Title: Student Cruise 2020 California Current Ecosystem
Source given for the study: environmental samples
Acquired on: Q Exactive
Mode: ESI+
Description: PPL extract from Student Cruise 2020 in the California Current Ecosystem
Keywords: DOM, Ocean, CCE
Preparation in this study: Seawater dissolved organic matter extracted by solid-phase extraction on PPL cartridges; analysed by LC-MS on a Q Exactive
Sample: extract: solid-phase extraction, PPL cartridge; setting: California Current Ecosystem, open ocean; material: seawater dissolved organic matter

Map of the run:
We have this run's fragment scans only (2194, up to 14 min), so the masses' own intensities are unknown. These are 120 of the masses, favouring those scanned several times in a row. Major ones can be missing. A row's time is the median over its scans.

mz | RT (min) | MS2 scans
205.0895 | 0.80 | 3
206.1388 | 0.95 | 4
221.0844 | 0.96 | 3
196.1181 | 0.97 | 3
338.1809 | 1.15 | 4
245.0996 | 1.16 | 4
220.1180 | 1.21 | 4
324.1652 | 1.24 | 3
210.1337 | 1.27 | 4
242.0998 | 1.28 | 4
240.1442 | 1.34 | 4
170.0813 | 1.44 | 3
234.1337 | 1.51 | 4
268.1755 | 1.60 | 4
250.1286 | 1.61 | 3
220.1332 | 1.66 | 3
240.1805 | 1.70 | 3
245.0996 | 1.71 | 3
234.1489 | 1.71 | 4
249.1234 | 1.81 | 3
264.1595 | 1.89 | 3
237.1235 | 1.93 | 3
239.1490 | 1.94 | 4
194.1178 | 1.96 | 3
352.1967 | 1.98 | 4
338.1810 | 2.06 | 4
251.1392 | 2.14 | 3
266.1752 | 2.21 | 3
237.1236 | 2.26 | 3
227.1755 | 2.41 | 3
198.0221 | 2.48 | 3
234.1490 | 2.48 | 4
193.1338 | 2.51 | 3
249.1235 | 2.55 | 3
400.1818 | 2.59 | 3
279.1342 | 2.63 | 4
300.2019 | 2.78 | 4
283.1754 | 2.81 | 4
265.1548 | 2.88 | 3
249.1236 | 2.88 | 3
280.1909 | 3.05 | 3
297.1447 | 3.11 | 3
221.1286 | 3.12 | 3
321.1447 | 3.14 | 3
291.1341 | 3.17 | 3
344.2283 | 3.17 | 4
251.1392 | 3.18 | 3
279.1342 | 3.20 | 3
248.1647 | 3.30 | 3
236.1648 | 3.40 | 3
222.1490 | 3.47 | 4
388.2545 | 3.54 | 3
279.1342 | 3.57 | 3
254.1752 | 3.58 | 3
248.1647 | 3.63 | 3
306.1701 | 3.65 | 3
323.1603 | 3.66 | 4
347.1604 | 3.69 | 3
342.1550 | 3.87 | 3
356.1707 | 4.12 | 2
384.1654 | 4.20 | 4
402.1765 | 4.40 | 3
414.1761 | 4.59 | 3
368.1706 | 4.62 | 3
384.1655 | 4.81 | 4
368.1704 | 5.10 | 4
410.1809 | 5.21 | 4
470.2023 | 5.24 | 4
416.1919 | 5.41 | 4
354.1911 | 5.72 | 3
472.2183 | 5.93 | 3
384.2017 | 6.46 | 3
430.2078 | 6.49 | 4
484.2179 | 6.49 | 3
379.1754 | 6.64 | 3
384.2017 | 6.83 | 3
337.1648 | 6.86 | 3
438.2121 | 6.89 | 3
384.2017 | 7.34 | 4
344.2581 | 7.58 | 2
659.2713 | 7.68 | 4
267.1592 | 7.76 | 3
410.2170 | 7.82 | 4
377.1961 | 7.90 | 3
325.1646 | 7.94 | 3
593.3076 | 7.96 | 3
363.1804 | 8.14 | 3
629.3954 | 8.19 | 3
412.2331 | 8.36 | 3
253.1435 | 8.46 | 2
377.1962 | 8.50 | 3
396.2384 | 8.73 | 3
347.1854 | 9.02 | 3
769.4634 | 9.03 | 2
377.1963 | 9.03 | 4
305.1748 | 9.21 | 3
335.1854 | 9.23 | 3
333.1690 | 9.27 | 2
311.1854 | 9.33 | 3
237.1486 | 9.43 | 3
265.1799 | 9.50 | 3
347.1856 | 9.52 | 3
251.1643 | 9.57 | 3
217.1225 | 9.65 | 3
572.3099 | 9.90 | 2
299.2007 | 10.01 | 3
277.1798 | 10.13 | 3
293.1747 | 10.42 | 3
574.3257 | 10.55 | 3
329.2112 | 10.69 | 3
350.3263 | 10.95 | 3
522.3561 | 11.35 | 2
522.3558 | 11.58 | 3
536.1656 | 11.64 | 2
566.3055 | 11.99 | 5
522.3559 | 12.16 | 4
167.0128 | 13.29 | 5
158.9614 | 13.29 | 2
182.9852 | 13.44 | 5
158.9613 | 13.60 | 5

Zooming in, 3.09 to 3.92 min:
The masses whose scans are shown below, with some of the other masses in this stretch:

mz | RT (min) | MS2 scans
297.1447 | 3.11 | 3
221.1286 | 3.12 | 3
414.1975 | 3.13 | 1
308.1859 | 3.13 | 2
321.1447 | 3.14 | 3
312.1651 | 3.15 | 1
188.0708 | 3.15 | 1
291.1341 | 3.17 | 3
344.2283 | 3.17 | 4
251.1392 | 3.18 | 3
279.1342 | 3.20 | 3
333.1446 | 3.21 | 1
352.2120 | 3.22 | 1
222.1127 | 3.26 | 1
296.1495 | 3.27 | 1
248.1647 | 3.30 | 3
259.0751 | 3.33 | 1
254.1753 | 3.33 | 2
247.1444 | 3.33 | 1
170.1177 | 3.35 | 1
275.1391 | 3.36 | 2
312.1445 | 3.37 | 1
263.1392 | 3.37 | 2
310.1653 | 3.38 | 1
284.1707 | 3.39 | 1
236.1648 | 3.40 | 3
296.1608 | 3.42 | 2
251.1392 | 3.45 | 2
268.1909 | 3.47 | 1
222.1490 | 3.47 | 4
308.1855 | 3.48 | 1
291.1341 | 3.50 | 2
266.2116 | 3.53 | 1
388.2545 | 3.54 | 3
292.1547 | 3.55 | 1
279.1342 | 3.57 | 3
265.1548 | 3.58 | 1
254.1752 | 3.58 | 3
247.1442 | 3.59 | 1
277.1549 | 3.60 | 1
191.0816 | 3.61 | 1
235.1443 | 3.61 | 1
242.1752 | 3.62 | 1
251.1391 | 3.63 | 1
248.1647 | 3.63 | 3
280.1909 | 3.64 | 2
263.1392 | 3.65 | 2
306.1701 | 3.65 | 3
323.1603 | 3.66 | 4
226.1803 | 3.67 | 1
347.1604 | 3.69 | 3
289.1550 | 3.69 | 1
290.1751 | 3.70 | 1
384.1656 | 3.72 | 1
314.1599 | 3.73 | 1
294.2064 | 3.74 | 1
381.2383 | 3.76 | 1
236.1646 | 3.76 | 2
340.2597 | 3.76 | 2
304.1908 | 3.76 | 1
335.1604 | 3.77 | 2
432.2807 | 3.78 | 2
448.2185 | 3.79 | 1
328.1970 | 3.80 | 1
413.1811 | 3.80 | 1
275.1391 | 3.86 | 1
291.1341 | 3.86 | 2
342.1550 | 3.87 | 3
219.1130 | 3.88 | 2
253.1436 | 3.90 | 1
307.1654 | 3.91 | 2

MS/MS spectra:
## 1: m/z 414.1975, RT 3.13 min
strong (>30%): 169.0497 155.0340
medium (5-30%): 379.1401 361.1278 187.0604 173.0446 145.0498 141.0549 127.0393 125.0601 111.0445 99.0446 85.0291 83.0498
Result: Ion C16H32NO11+, likely [M+NH4]+ of C16H28O11; structure open. Likely class: Organooxygen compounds.

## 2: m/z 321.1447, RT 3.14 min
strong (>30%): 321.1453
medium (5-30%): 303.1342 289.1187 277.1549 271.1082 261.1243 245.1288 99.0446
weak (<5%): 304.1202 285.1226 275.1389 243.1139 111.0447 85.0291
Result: Composition C16H21N2O5+; not identified further.

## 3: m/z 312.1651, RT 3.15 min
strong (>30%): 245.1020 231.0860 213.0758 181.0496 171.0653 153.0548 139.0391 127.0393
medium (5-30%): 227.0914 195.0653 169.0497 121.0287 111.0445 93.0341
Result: Ion C12H26NO8+, likely [M+NH4]+ of C12H22O8; structure open.

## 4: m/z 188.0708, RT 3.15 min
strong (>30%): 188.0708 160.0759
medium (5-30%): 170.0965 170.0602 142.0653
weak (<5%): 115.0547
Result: Composition C11H10NO2+; not identified further.

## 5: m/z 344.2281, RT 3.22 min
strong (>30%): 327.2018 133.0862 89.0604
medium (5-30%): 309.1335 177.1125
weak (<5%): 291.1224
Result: Best structure, with high confidence: heptaethylene glycol, OCCOCCOCCOCCOCCOCCOCCO (C14H30O8, [M+NH4]+). Likely class: Organooxygen compounds.
Chance of each structure for C14H30O8 [M+NH4]+: heptaethylene glycol, OCCOCCOCCOCCOCCOCCOCCO: 0.94; none of these: 0.06

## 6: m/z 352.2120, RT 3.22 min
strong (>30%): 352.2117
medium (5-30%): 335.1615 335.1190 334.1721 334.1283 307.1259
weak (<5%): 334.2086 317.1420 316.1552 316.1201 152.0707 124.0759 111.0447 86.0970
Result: Ion formula probably C19H30NO5+.

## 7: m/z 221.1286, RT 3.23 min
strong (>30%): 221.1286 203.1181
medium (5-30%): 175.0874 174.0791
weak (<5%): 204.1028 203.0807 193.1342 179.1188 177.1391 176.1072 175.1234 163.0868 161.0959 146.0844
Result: Ion C12H17N2O2+, likely [M+H]+ of C12H16N2O2; structure open.

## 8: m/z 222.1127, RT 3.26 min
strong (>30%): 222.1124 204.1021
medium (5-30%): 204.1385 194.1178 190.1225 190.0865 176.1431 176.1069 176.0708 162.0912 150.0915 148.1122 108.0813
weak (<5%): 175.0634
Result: Composition C12H16NO3+; not identified further.

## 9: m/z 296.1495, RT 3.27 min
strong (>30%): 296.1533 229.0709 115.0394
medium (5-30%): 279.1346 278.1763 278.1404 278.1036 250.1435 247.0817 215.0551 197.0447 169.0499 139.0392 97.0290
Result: Composition C15H22NO5+; not identified further.

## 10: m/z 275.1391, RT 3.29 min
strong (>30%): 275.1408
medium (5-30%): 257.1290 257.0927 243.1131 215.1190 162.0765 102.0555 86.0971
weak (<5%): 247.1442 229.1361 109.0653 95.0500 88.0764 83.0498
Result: Composition C15H19N2O3+; not identified further.

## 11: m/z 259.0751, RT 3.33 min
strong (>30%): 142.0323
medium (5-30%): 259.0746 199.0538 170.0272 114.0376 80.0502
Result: Ion C10H15N2O4S+, likely [M+H]+ of C10H14N2O4S; structure open. Likely class: Carboxylic acids and derivatives.

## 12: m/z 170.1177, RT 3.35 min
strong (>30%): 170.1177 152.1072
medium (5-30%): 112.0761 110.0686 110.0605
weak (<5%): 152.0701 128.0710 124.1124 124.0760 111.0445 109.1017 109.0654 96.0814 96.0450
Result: Composition C9H16NO2+; not identified further.

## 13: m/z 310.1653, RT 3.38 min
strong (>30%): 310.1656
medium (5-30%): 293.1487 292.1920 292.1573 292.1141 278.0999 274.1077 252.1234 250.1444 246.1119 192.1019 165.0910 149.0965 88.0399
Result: Composition C16H24NO5+; not identified further.

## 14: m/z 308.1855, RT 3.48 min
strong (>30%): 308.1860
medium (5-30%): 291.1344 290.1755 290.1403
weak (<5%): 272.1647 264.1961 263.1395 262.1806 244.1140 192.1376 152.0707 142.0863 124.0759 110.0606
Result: Composition C17H26NO4+; not identified further.

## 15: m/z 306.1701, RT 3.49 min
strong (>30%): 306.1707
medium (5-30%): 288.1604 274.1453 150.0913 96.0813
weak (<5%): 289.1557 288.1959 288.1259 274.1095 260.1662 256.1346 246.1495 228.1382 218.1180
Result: Composition C17H24NO4+; not identified further.

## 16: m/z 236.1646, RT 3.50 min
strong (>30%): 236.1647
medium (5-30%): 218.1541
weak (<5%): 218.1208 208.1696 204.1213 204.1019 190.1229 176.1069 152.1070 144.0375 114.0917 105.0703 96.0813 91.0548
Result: Composition C14H22NO2+; not identified further.

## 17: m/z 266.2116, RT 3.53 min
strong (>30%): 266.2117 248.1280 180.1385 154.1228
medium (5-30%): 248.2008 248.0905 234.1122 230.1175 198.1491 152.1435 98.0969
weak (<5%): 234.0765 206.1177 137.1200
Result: Composition C16H28NO2+; not identified further.

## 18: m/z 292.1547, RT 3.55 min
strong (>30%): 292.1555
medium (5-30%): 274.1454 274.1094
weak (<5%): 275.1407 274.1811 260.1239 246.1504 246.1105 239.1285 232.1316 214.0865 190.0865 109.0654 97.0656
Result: Composition C16H22NO4+; not identified further.
Chance of each structure for C16H21NO4 [M+H]+: 4-cyano-4-(3,4-dimethoxyphenyl)-5-methylhexanoic acid, COc1ccc(C(C#N)(CCC(=O)O)C(C)C)cc1OC: 0.33; none of these: 0.67

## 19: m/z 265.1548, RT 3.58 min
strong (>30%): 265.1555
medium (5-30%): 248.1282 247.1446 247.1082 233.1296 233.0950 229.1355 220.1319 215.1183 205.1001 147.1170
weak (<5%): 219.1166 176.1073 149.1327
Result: Composition C14H21N2O3+; not identified further.

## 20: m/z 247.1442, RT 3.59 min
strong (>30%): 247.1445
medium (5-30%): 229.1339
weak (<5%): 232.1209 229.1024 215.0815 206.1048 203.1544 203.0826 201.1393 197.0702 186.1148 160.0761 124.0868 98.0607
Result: Composition C14H19N2O2+; not identified further.

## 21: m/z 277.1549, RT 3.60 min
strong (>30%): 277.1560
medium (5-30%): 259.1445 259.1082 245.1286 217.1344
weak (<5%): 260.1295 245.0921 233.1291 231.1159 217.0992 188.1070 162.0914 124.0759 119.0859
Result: Composition C15H21N2O3+; not identified further.

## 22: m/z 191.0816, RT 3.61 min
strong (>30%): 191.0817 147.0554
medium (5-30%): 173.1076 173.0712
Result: Composition C10H11N2O2+; not identified further.

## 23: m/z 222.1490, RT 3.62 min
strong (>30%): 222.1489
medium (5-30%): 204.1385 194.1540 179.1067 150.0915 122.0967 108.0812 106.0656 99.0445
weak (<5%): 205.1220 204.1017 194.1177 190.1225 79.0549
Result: Composition C13H20NO2+; not identified further.

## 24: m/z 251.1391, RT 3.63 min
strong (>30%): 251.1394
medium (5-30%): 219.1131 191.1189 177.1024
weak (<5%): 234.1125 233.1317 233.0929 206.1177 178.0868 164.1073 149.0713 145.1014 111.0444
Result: Ion C13H19N2O3+, likely [M+H]+ of C13H18N2O3; structure open.
Chance of each structure for C13H18N2O3 [M+H]+: Lacosamide, COCC(NC(C)=O)C(=O)NCc1ccccc1: 0.12; none of these: 0.88

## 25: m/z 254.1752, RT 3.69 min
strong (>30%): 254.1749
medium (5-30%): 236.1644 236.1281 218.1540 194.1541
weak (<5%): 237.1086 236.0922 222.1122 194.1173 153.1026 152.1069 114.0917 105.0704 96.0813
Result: Composition C14H24NO3+; not identified further.

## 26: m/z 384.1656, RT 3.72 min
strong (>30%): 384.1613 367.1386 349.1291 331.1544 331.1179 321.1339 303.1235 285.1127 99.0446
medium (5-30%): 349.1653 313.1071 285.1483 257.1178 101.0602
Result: Ion C18H26NO8+, likely [M+NH4]+ of C18H22O8; structure open.

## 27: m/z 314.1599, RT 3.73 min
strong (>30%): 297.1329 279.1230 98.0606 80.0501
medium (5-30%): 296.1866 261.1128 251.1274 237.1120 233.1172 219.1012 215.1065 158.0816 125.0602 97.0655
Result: Mass differences fit H2O + NH3 to 279.1230. Low-mass fragments fit 158.0816 C7H12NO3+, 125.0602 C7H9O2+, 98.0606 C5H8NO+, 97.0655 C6H9O+, 80.0501 C5H6N+.

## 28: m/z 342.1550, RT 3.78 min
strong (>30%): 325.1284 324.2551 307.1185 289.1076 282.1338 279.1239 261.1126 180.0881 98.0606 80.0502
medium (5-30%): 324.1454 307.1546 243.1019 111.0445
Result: Composition C16H24NO7+; not identified further.

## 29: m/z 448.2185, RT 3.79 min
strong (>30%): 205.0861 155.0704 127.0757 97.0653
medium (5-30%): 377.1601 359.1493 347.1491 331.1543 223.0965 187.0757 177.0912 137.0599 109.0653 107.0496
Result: Ion C20H34NO10+, likely [M+NH4]+ of C20H30O10; structure open.

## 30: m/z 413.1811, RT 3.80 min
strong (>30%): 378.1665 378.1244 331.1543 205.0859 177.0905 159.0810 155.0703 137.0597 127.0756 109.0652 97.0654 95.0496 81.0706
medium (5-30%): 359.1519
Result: Ion C20H29O9+, likely [M+H]+ of C20H28O9; structure open.

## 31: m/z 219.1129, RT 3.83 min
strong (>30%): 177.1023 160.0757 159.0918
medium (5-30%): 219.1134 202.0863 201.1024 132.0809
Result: Ion C12H15N2O2+, likely [M+H]+ of C12H14N2O2; structure open. Likely class: Indoles and derivatives.
Chance of each structure for C12H14N2O2 [M+H]+: N-Acetylserotonin, CC(=O)NCCc1c[nH]c2ccc(O)cc12: 0.11; 3a-acetoxyl-1,2,3,3a,8,8a-hexahydropyrrolo-[2,3-b]indol, CC(=O)OC12CCNC1Nc1ccccc12: 0.03; none of these: 0.86

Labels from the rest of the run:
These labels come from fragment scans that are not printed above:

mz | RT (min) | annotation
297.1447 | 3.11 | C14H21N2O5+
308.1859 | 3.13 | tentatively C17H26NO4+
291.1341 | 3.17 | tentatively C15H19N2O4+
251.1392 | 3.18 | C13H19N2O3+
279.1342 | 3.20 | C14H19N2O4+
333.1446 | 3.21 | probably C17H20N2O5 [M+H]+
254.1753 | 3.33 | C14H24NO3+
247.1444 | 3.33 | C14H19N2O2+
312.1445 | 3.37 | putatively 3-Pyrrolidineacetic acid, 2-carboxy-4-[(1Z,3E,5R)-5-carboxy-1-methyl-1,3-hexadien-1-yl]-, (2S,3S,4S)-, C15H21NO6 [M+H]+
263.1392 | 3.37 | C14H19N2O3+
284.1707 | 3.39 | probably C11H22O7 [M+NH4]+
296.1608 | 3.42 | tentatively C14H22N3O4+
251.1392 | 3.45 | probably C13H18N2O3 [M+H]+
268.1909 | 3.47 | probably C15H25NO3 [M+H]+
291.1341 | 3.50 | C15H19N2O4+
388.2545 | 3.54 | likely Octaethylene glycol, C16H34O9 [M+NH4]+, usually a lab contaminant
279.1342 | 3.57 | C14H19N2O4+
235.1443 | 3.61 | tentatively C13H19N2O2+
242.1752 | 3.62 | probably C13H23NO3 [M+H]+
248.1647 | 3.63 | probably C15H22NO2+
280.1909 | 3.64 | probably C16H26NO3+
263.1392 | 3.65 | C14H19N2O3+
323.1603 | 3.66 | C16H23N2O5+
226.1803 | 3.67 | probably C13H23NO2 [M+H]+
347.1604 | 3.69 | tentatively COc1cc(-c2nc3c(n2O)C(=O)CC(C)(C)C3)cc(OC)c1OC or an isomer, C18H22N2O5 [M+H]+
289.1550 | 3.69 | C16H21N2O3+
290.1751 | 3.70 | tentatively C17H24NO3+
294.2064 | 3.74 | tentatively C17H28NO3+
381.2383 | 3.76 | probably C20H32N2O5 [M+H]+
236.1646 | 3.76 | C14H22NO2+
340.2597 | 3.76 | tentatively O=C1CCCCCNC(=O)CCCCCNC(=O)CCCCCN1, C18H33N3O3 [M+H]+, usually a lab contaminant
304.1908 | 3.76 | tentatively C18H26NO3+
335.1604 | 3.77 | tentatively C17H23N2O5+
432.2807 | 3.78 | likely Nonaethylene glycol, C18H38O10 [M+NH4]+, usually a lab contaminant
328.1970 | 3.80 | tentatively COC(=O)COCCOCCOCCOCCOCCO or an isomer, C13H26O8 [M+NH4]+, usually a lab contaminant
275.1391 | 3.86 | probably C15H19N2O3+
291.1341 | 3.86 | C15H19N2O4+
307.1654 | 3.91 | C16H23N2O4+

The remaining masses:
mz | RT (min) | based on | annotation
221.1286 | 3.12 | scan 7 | probably C12H16N2O2 [M+H]+
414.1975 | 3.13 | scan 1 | probably C16H28O11 [M+NH4]+
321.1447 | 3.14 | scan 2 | C16H21N2O5+
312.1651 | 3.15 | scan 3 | probably C12H22O8 [M+NH4]+
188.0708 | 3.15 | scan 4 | C11H10NO2+
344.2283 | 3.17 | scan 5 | heptaethylene glycol, C14H30O8 [M+NH4]+, usually a lab contaminant
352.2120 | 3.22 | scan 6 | tentatively C19H30NO5+
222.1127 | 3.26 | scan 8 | C12H16NO3+
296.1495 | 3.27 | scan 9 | C15H22NO5+
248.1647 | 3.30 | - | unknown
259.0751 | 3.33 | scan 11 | probably C10H14N2O4S [M+H]+
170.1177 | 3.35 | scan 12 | C9H16NO2+
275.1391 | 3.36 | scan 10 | C15H19N2O3+
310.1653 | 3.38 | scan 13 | C16H24NO5+
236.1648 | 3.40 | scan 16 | C14H22NO2+
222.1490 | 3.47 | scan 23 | C13H20NO2+
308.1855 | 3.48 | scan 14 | C17H26NO4+
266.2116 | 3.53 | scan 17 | C16H28NO2+
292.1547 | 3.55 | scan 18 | C16H22NO4+
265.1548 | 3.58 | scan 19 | C14H21N2O3+
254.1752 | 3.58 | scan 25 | C14H24NO3+
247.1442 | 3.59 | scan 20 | C14H19N2O2+
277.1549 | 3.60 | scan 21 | C15H21N2O3+
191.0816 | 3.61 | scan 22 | C10H11N2O2+
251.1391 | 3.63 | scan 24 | probably C13H18N2O3 [M+H]+
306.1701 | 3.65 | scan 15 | C17H24NO4+
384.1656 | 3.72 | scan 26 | probably C18H22O8 [M+NH4]+
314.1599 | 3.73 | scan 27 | unknown
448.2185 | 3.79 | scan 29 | probably C20H30O10 [M+NH4]+
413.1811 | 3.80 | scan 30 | probably C20H28O9 [M+H]+
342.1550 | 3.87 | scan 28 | C16H24NO7+
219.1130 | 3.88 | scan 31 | probably C12H14N2O2 [M+H]+
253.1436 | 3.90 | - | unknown